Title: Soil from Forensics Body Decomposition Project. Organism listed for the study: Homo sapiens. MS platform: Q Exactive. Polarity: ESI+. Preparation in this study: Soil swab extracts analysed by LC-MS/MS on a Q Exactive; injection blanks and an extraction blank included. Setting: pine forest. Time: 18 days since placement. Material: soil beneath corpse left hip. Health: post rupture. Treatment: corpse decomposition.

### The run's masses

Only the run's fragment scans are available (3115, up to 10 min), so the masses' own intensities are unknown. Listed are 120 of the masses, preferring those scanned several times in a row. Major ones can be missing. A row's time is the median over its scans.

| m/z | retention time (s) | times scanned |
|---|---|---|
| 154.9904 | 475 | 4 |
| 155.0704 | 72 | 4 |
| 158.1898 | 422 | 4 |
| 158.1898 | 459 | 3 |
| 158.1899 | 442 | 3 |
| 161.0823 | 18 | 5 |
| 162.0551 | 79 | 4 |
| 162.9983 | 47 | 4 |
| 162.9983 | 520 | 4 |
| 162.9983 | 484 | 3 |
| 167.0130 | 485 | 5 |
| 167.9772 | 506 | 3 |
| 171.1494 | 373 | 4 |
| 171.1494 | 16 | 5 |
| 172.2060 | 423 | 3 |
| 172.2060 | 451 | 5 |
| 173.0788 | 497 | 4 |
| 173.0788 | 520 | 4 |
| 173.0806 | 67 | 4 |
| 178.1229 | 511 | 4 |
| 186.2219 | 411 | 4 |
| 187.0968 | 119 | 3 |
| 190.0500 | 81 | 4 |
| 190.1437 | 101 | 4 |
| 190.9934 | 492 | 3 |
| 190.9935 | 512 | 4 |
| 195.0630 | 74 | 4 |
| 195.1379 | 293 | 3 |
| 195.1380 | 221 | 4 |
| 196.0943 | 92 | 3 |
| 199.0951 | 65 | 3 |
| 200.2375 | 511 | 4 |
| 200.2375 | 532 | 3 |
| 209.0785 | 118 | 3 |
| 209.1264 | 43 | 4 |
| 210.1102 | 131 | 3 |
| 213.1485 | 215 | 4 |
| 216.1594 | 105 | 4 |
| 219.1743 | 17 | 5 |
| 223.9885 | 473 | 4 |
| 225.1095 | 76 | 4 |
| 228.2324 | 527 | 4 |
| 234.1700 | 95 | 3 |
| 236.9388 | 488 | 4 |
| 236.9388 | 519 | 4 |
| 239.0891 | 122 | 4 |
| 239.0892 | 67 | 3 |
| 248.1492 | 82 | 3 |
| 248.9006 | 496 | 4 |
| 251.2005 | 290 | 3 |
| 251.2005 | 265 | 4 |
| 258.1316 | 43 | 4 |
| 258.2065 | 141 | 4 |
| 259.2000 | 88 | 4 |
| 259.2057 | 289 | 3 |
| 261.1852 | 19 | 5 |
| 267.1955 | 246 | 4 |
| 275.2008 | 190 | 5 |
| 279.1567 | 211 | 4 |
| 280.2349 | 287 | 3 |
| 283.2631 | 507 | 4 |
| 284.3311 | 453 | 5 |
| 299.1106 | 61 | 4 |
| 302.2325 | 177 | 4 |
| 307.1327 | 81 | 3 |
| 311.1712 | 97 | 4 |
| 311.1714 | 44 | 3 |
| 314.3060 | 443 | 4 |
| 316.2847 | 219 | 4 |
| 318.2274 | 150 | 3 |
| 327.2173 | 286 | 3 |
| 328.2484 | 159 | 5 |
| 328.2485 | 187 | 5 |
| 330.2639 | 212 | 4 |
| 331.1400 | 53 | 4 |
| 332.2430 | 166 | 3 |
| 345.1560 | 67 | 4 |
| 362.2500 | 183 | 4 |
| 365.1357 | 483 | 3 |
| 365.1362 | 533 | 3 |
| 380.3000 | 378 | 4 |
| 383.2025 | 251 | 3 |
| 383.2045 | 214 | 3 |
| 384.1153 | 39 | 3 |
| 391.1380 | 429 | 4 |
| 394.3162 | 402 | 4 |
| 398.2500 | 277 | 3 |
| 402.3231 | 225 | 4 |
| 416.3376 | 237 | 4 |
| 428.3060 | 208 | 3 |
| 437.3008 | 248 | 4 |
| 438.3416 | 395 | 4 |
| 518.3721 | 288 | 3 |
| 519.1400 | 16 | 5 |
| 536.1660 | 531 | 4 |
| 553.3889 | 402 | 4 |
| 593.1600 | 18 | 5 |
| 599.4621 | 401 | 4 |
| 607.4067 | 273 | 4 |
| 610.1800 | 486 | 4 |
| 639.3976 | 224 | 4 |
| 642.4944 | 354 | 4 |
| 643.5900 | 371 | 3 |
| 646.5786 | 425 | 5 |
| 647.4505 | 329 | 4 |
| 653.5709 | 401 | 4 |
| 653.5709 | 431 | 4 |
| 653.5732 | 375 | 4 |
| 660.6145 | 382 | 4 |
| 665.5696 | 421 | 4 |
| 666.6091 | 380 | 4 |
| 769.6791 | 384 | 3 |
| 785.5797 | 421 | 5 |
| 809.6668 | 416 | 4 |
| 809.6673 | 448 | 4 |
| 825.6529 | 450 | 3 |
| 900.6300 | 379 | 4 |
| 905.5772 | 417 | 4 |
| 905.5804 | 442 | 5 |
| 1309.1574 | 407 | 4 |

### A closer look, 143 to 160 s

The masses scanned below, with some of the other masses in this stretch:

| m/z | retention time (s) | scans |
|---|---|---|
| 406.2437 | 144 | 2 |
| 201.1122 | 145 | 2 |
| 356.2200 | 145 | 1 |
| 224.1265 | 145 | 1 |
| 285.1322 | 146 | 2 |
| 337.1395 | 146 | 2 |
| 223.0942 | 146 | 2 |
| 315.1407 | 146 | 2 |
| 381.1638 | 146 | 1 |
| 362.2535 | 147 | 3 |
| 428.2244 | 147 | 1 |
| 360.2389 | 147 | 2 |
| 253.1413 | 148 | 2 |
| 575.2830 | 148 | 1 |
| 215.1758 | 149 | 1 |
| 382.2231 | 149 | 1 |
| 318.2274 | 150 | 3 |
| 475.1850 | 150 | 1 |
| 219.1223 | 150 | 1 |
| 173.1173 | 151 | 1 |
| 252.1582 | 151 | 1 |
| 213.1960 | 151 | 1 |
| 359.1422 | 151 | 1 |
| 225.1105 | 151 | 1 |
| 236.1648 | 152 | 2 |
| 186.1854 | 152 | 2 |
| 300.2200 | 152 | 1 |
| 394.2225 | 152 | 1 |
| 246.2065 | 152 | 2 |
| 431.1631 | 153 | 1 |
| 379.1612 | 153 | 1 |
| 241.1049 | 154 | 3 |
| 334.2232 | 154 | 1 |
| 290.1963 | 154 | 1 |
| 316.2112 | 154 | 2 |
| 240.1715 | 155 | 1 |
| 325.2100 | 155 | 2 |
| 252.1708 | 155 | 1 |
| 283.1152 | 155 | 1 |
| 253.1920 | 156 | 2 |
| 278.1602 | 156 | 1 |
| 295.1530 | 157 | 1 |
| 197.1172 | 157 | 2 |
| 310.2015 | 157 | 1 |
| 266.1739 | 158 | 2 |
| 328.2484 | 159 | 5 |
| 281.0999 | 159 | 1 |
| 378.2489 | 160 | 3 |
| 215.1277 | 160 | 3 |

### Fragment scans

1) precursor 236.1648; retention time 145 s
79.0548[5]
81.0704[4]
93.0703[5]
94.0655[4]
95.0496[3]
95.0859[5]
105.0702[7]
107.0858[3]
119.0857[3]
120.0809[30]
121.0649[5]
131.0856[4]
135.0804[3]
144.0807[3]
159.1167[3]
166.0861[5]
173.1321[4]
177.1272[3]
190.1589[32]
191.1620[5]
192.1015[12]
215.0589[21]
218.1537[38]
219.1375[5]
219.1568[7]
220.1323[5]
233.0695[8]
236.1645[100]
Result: The ion is C14H22NO2+. (p = 0.99).
Peak assignments:
  m/z 79.0548 C6H7+
  m/z 81.0704 C6H9+
  m/z 93.0703 C7H9+
  m/z 94.0655 C6H8N+
  m/z 95.0496 C6H7O+
  m/z 95.0859 C7H11+
  m/z 105.0702 C8H9+
  m/z 107.0858 C8H11+
  m/z 119.0857 C9H11+
  m/z 120.0809 C8H10N+
  m/z 121.0649 C8H9O+
  m/z 131.0856 C10H11+
  m/z 135.0804 C9H11O+
  m/z 159.1167 C12H15+
  m/z 166.0861 C9H12NO2+
  m/z 173.1321 C13H17+
  m/z 177.1272 C12H17O+
  m/z 190.1589 C13H20N+
  m/z 192.1015 C11H14NO2+
  m/z 218.1537 C14H20NO+
  m/z 219.1375 C14H19O2+
  m/z 236.1645 C14H22NO2+ precursor

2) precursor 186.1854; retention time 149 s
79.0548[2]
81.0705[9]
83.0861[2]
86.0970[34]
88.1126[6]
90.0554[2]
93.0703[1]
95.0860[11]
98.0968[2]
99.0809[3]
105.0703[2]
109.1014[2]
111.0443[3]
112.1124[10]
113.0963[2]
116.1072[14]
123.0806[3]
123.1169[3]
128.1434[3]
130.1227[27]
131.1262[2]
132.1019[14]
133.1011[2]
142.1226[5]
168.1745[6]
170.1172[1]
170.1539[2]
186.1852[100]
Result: The ion is C11H24NO+. (p = 1.00).
Peak assignments:
  m/z 79.0548 C6H7+
  m/z 81.0705 C6H9+
  m/z 83.0861 C6H11+
  m/z 86.0970 C5H12N+
  m/z 88.1126 C5H14N+
  m/z 93.0703 C7H9+
  m/z 95.0860 C7H11+
  m/z 98.0968 C6H12N+
  m/z 99.0809 C6H11O+
  m/z 109.1014 C8H13+
  m/z 112.1124 C7H14N+
  m/z 113.0963 C7H13O+
  m/z 116.1072 C6H14NO+
  m/z 123.1169 C9H15+
  m/z 128.1434 C8H18N+
  m/z 130.1227 C7H16NO+
  m/z 142.1226 C8H16NO+
  m/z 168.1745 C11H22N+
  m/z 170.1539 C10H20NO+
  m/z 186.1852 C11H24NO+ precursor

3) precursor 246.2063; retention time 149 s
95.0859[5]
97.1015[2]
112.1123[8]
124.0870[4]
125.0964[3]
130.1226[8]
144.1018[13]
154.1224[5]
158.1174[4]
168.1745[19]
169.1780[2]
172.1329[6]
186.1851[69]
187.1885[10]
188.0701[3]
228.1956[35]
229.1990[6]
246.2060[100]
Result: Ion C13H28NO3+, likely [M+H]+ of C13H27NO3; structure open. (p = 0.98).
Peak assignments:
  m/z 95.0859 C7H11+
  m/z 112.1123 C7H14N+
  m/z 130.1226 C7H16NO+
  m/z 144.1018 C7H14NO2+
  m/z 158.1174 C8H16NO2+
  m/z 168.1745 C11H22N+
  m/z 172.1329 C9H18NO2+
  m/z 186.1851 C11H24NO+
  m/z 228.1956 C13H26NO2+
  m/z 246.2060 C13H28NO3+ precursor

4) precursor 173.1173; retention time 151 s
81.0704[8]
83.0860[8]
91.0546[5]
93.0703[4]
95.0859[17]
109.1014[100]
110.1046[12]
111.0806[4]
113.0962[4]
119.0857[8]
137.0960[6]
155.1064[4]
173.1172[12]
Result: The ion is C9H17O3+. Possibly formed in the source. (p = 1.00).
Peak assignments:
  m/z 81.0704 C6H9+
  m/z 83.0860 C6H11+
  m/z 91.0546 C7H7+
  m/z 93.0703 C7H9+
  m/z 95.0859 C7H11+
  m/z 109.1014 C8H13+
  m/z 113.0962 C7H13O+
  m/z 119.0857 C9H11+
  m/z 137.0960 C9H13O+
  m/z 155.1064 C9H15O2+
  m/z 173.1172 C9H17O3+ precursor

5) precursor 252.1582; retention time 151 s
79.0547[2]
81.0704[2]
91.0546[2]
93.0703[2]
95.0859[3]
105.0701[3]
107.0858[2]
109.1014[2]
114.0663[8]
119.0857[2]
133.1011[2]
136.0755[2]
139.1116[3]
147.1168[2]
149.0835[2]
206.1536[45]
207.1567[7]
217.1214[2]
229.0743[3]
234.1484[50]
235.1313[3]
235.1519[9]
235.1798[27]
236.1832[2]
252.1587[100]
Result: The ion is C14H22NO3+. Possibly formed in the source. (p = 1.00).
Peak assignments:
  m/z 81.0704 C6H9+
  m/z 93.0703 C7H9+
  m/z 95.0859 C7H11+
  m/z 105.0701 C8H9+
  m/z 109.1014 C8H13+
  m/z 136.0755 C8H10NO+
  m/z 139.1116 C9H15O+
  m/z 206.1536 C13H20NO+
  m/z 234.1484 C14H20NO2+
  m/z 252.1587 C14H22NO3+ precursor

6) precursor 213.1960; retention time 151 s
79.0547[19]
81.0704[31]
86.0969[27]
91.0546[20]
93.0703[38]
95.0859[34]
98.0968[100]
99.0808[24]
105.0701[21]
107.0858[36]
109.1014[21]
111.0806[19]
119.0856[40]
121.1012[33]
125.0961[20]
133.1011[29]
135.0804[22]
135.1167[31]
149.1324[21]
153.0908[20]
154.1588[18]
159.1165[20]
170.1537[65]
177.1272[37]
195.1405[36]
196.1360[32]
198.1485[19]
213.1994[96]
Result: Small ions: 154.1588 C10H20N+, 111.0806 C7H11O+, 109.1014 C8H13+, 99.0808 C6H11O+, 98.0968 C6H12N+, 95.0859 C7H11+, 86.0969 C5H12N+, 81.0704 C6H9+. Commonly read as 86.0969 (leucine or isoleucine immonium), though other structures fit. Ranked ion formulas (unconfirmed): C12H25N2O+, score 0.36. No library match.

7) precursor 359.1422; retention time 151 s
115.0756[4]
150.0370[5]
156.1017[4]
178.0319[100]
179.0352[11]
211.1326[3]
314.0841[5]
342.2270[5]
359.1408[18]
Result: Tentatively Deacetyl-O-demethyldiltiazem, CN(C)CCN1C(=O)C(O)C(c2ccc(O)cc2)Sc2ccccc21 (C19H22N2O3S, [M+H]+). (p = 0.69). Likely class: Benzothiazepines.
Structure candidates for C19H22N2O3S [M+H]+, most likely first:
  Deacetyl-O-demethyldiltiazem, CN(C)CCN1C(=O)C(O)C(c2ccc(O)cc2)Sc2ccccc21 0.69
  other 0.31
Peak assignments:
  m/z 150.0370 C8H8NS+
  m/z 156.1017 C8H14NO2+
  m/z 178.0319 C9H8NOS+
  m/z 314.0841 C17H16NO3S+
  m/z 359.1408 C19H23N2O3S+ precursor

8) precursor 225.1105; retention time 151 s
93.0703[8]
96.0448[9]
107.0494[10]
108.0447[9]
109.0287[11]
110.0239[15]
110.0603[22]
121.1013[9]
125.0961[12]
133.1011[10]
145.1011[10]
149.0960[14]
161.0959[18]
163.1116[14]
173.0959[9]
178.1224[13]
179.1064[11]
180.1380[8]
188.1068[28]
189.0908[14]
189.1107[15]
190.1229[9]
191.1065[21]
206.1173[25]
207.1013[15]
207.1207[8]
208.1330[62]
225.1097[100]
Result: Losses from the precursor: H2O to 207.1013, 2 H2O to 189.0908, CH2O2 to 179.1064, CH2O2 + H2O to 161.0959. Small ions: 145.1011 C11H13+, 109.0287 C6H5O2+, 107.0494 C7H7O+. Formula: undetermined. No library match.

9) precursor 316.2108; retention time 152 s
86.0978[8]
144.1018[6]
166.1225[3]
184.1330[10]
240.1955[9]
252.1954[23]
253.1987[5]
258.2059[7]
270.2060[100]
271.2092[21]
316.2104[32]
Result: Ion C16H30NO5+, likely [M+H]+ of C16H29NO5; structure open. (p = 0.88). Likely class: Carboxylic acids and derivatives.
Peak assignments:
  m/z 144.1018 C7H14NO2+
  m/z 184.1330 C10H18NO2+
  m/z 240.1955 C14H26NO2+
  m/z 252.1954 C15H26NO2+
  m/z 258.2059 C14H28NO3+
  m/z 270.2060 C15H28NO3+
  m/z 316.2104 C16H30NO5+ precursor

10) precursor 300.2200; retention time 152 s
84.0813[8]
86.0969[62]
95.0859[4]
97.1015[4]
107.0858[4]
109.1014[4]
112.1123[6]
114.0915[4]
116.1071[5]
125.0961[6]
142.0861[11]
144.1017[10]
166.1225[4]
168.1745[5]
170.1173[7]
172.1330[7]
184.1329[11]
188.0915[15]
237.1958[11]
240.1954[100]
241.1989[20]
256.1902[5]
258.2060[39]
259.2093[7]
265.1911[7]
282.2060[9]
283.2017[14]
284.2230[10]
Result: Small ions: 112.1123 C7H14N+, 86.0969 C5H12N+, 84.0813 C5H10N+. Commonly read as 86.0969 (leucine or isoleucine immonium), though other structures fit. Formula: undetermined. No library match.

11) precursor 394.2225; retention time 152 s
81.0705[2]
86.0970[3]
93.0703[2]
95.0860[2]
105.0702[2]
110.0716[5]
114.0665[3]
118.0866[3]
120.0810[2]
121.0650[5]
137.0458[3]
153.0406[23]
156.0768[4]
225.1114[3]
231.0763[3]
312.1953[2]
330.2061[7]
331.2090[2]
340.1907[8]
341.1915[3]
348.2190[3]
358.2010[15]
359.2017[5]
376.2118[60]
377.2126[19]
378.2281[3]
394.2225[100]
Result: Losses from the precursor: H2O to 376.2118, 2 H2O to 358.2010, 3 H2O to 340.1907, CH2O2 + H2O to 330.2061. Small ions: 156.0768 C6H10N3O2+, 137.0458 C5H5N4O+, 121.0650 C8H9O+, 118.0866 C5H12NO2+, 110.0716 C5H8N3+. Formula: undetermined. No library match.

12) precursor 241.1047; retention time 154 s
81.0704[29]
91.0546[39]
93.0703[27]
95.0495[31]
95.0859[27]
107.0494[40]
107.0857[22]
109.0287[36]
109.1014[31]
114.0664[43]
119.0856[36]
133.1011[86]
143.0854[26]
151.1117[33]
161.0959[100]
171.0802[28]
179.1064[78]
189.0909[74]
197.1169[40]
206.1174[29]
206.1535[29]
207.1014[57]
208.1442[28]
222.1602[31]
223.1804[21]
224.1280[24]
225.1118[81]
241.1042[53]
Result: Best ion formula, uncertain: C10H18NaO5+. This ion alone may not settle the call.

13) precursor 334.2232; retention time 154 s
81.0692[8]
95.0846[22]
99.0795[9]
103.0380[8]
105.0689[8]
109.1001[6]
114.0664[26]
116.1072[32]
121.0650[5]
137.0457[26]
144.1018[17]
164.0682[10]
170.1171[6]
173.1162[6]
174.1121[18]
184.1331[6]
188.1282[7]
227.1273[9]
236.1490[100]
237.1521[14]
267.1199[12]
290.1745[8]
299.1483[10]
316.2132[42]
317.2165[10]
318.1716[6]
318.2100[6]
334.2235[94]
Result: Losses from the precursor: H2O to 316.2132. Ranked ion formulas (unconfirmed): C16H32NO6+, score 0.81. Top candidate: [M+H]+ of C16H31NO6. Under C16H32NO6+: fragments: 316.2132 C16H30NO5+, 236.1490 C10H22NO5+, 188.1282 C9H18NO3+, 184.1331 C10H18NO2+, 174.1121 C8H16NO3+, 170.1171 C9H16NO2+, 144.1018 C7H14NO2+, 121.0650 C8H9O+, 116.1072 C6H14NO+, 81.0692 C6H9+. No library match.

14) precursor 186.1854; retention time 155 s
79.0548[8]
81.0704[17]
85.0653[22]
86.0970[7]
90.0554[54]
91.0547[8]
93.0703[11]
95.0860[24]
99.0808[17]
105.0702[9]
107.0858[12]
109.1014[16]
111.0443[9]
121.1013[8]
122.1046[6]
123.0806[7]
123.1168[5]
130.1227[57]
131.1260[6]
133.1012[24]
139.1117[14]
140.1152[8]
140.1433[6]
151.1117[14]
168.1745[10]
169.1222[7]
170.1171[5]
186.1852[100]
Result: Ion C11H24NO+, likely [M+H]+ of C11H23NO; structure open. (p = 0.72).
Peak assignments:
  m/z 79.0548 C6H7+
  m/z 81.0704 C6H9+
  m/z 85.0653 C5H9O+
  m/z 86.0970 C5H12N+
  m/z 93.0703 C7H9+
  m/z 95.0860 C7H11+
  m/z 99.0808 C6H11O+
  m/z 109.1014 C8H13+
  m/z 123.1168 C9H15+
  m/z 130.1227 C7H16NO+
  m/z 140.1433 C9H18N+
  m/z 168.1745 C11H22N+
  m/z 186.1852 C11H24NO+ precursor

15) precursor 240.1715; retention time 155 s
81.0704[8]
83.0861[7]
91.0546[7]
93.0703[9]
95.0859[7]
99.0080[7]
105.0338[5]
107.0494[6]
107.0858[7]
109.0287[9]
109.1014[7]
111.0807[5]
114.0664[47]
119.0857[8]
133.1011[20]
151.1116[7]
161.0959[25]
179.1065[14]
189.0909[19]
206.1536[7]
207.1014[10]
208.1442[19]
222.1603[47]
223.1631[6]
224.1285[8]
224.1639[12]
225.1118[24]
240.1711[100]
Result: Best ion formula, uncertain: C12H22N3O2+. (p = 0.83).
Peak assignments:
  m/z 81.0704 C6H9+
  m/z 83.0861 C6H11+
  m/z 91.0546 C7H7+
  m/z 93.0703 C7H9+
  m/z 95.0859 C7H11+
  m/z 105.0338 C7H5O+
  m/z 107.0494 C7H7O+
  m/z 107.0858 C8H11+
  m/z 109.0287 C6H5O2+
  m/z 109.1014 C8H13+
  m/z 111.0807 C7H11O+
  m/z 114.0664 C4H8N3O+
  m/z 119.0857 C9H11+
  m/z 151.1116 C10H15O+
  m/z 161.0959 C11H13O+
  m/z 179.1065 C11H15O2+
  m/z 208.1442 C11H18N3O+
  m/z 222.1603 C12H20N3O+
  m/z 240.1711 C12H22N3O2+ precursor

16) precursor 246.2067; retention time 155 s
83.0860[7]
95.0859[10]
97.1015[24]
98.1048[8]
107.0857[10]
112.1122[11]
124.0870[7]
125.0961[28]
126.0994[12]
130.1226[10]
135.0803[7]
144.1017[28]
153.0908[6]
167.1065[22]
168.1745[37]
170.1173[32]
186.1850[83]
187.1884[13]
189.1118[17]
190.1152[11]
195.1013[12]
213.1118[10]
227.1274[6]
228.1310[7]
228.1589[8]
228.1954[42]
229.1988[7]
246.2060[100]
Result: Ion C13H28NO3+, likely [M+H]+ of C13H27NO3; structure open. (p = 0.95). Likely class: Carboxylic acids and derivatives.
Peak assignments:
  m/z 83.0860 C6H11+
  m/z 95.0859 C7H11+
  m/z 97.1015 C7H13+
  m/z 107.0857 C8H11+
  m/z 112.1122 C7H14N+
  m/z 130.1226 C7H16NO+
  m/z 135.0803 C9H11O+
  m/z 144.1017 C7H14NO2+
  m/z 168.1745 C11H22N+
  m/z 186.1850 C11H24NO+
  m/z 228.1954 C13H26NO2+
  m/z 246.2060 C13H28NO3+ precursor

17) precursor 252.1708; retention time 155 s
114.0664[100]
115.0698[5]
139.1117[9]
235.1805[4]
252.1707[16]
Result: Best ion formula, uncertain: C13H22N3O2+. This ion alone may not settle the call. (p = 0.59).
Peak assignments:
  m/z 114.0664 C4H8N3O+
  m/z 139.1117 C9H15O+
  m/z 252.1707 C13H22N3O2+ precursor

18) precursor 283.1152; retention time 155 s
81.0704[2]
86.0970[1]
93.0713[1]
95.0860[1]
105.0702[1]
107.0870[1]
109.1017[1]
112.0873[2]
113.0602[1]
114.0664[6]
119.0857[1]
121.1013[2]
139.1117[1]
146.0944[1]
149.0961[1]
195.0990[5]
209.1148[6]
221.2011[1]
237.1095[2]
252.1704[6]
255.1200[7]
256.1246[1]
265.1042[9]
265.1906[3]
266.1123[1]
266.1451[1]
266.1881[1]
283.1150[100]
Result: Losses from the precursor: H2O to 265.1042, CO to 255.1200, CH2O2 to 237.1095, C2H2O3 to 209.1148. Ranked ion formulas (unconfirmed): C10H15N6O4+, score 0.83. Top candidate: [M+H]+ of C10H14N6O4. Under C10H15N6O4+: peaks explained: 265.1042 C10H13N6O3+, 255.1200 C9H15N6O3+, 237.1095 C9H13N6O2+, 209.1148 C8H13N6O+, 195.0990 C7H11N6O+, 114.0664 C4H8N3O+, 113.0602 C6H9O2+, 112.0873 C5H10N3+, 86.0970 C5H12N+, 81.0704 C6H9+. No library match.

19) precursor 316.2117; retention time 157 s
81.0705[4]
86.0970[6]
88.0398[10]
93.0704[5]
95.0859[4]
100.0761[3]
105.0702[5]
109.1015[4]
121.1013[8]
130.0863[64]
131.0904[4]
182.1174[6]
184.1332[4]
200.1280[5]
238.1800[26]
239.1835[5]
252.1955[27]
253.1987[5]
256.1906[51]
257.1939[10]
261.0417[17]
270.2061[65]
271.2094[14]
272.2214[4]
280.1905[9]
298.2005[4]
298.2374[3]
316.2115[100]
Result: The ion is C16H30NO5+. (p = 1.00).
Peak assignments:
  m/z 81.0705 C6H9+
  m/z 86.0970 C5H12N+
  m/z 88.0398 C3H6NO2+
  m/z 93.0704 C7H9+
  m/z 95.0859 C7H11+
  m/z 100.0761 C5H10NO+
  m/z 105.0702 C8H9+
  m/z 109.1015 C8H13+
  m/z 130.0863 C6H12NO2+
  m/z 182.1174 C10H16NO2+
  m/z 184.1332 C10H18NO2+
  m/z 200.1280 C10H18NO3+
  m/z 238.1800 C14H24NO2+
  m/z 252.1955 C15H26NO2+
  m/z 256.1906 C14H26NO3+
  m/z 270.2061 C15H28NO3+
  m/z 272.2214 C15H30NO3+
  m/z 280.1905 C16H26NO3+
  m/z 316.2115 C16H30NO5+ precursor

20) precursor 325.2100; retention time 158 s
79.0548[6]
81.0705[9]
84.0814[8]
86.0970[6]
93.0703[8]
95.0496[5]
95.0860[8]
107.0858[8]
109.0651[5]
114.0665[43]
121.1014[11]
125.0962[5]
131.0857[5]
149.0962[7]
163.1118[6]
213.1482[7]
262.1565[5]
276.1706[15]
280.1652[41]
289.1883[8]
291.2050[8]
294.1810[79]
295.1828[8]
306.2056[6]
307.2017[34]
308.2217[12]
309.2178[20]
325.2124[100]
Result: Losses from the precursor: 2 H2O to 289.1883. Small ions: 114.0665 C4H8N3O+, 109.0651 C7H9O+, 107.0858 C8H11+, 95.0860 C7H11+, 95.0496 C6H7O+, 93.0703 C7H9+, 86.0970 C5H12N+, 84.0814 C5H10N+, 81.0705 C6H9+, 79.0548 C6H7+. Formula: undetermined. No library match.

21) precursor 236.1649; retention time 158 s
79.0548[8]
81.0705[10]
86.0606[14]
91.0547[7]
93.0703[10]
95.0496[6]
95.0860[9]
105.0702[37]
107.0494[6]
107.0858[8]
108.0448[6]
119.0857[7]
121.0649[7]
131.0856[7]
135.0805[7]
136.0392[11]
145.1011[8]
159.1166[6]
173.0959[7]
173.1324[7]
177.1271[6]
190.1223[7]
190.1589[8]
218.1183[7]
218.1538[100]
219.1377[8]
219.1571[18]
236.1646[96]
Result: The ion is C14H22NO2+. (p = 0.99).
Peak assignments:
  m/z 79.0548 C6H7+
  m/z 81.0705 C6H9+
  m/z 86.0606 C4H8NO+
  m/z 91.0547 C7H7+
  m/z 93.0703 C7H9+
  m/z 95.0496 C6H7O+
  m/z 95.0860 C7H11+
  m/z 105.0702 C8H9+
  m/z 107.0494 C7H7O+
  m/z 107.0858 C8H11+
  m/z 108.0448 C6H6NO+
  m/z 119.0857 C9H11+
  m/z 121.0649 C8H9O+
  m/z 131.0856 C10H11+
  m/z 135.0805 C9H11O+
  m/z 136.0392 C7H6NO2+
  m/z 145.1011 C11H13+
  m/z 159.1166 C12H15+
  m/z 173.0959 C12H13O+
  m/z 173.1324 C13H17+
  m/z 177.1271 C12H17O+
  m/z 190.1223 C12H16NO+
  m/z 190.1589 C13H20N+
  m/z 218.1538 C14H20NO+
  m/z 219.1377 C14H19O2+
  m/z 236.1646 C14H22NO2+ precursor

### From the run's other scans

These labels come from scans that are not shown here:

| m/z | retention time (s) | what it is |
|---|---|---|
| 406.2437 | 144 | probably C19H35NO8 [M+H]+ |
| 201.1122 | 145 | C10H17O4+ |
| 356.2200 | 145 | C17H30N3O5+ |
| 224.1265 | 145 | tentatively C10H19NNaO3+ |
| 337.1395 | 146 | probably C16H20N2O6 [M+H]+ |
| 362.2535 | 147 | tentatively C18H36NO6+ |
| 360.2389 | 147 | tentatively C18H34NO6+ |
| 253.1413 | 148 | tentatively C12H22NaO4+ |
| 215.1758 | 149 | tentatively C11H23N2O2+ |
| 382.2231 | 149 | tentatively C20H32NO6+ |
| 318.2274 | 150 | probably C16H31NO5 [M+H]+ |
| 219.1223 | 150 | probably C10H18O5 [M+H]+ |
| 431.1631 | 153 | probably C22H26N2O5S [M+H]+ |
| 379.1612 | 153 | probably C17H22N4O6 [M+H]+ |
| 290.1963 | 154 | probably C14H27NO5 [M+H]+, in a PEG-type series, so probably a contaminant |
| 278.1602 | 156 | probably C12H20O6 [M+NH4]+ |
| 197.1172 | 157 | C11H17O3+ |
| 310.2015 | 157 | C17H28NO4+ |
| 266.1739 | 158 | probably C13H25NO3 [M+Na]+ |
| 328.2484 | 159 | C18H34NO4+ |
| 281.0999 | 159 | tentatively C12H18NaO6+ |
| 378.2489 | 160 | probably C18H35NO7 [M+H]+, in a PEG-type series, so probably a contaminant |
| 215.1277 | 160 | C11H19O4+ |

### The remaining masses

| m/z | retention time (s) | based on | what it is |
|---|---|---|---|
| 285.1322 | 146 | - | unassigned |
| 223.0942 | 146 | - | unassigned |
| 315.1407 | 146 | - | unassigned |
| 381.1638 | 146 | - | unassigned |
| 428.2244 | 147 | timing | probably [M+Na]+ of the molecule that gives 406.2437 (C19H35NO8) |
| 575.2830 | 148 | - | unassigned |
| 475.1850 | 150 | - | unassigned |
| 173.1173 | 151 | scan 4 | C9H17O3+ |
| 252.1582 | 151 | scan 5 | C14H22NO3+ |
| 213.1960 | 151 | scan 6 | unassigned |
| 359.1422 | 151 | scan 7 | tentatively Deacetyl-O-demethyldiltiazem, C19H22N2O3S [M+H]+ |
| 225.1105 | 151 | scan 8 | unassigned |
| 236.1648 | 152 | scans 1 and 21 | C14H22NO2+ |
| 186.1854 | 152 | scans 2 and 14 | probably C11H23NO [M+H]+ |
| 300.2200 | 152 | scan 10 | unassigned |
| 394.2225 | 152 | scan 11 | unassigned |
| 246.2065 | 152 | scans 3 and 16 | probably C13H27NO3 [M+H]+ |
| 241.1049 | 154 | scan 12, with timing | probably [M+Na]+ of the molecule that gives 219.1223 (C10H18O5) |
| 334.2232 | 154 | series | probably a PEG-type polymer or detergent, in a series 44.026 Da apart in neutral mass |
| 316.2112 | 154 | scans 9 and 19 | probably C16H29NO5 [M+H]+ |
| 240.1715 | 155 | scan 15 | tentatively C12H22N3O2+ |
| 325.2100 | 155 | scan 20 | unassigned |
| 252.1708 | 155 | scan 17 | tentatively C13H22N3O2+ |
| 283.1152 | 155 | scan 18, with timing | probably [M+Na]+ of the molecule that gives 278.1602 (C12H20O6) |
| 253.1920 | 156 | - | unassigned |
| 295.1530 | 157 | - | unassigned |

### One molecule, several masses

- At 144 s, 2 masses probably come from one molecule, C19H35NO8: 406.2437 [M+H]+ and 428.2244 [M+Na]+.
- At 150 s, 2 masses probably come from one molecule, C10H18O5: 219.1223 [M+H]+ and 241.1049 [M+Na]+.
- At 156 s, 2 masses probably come from one molecule, C12H20O6: 278.1602 [M+NH4]+ and 283.1152 [M+Na]+.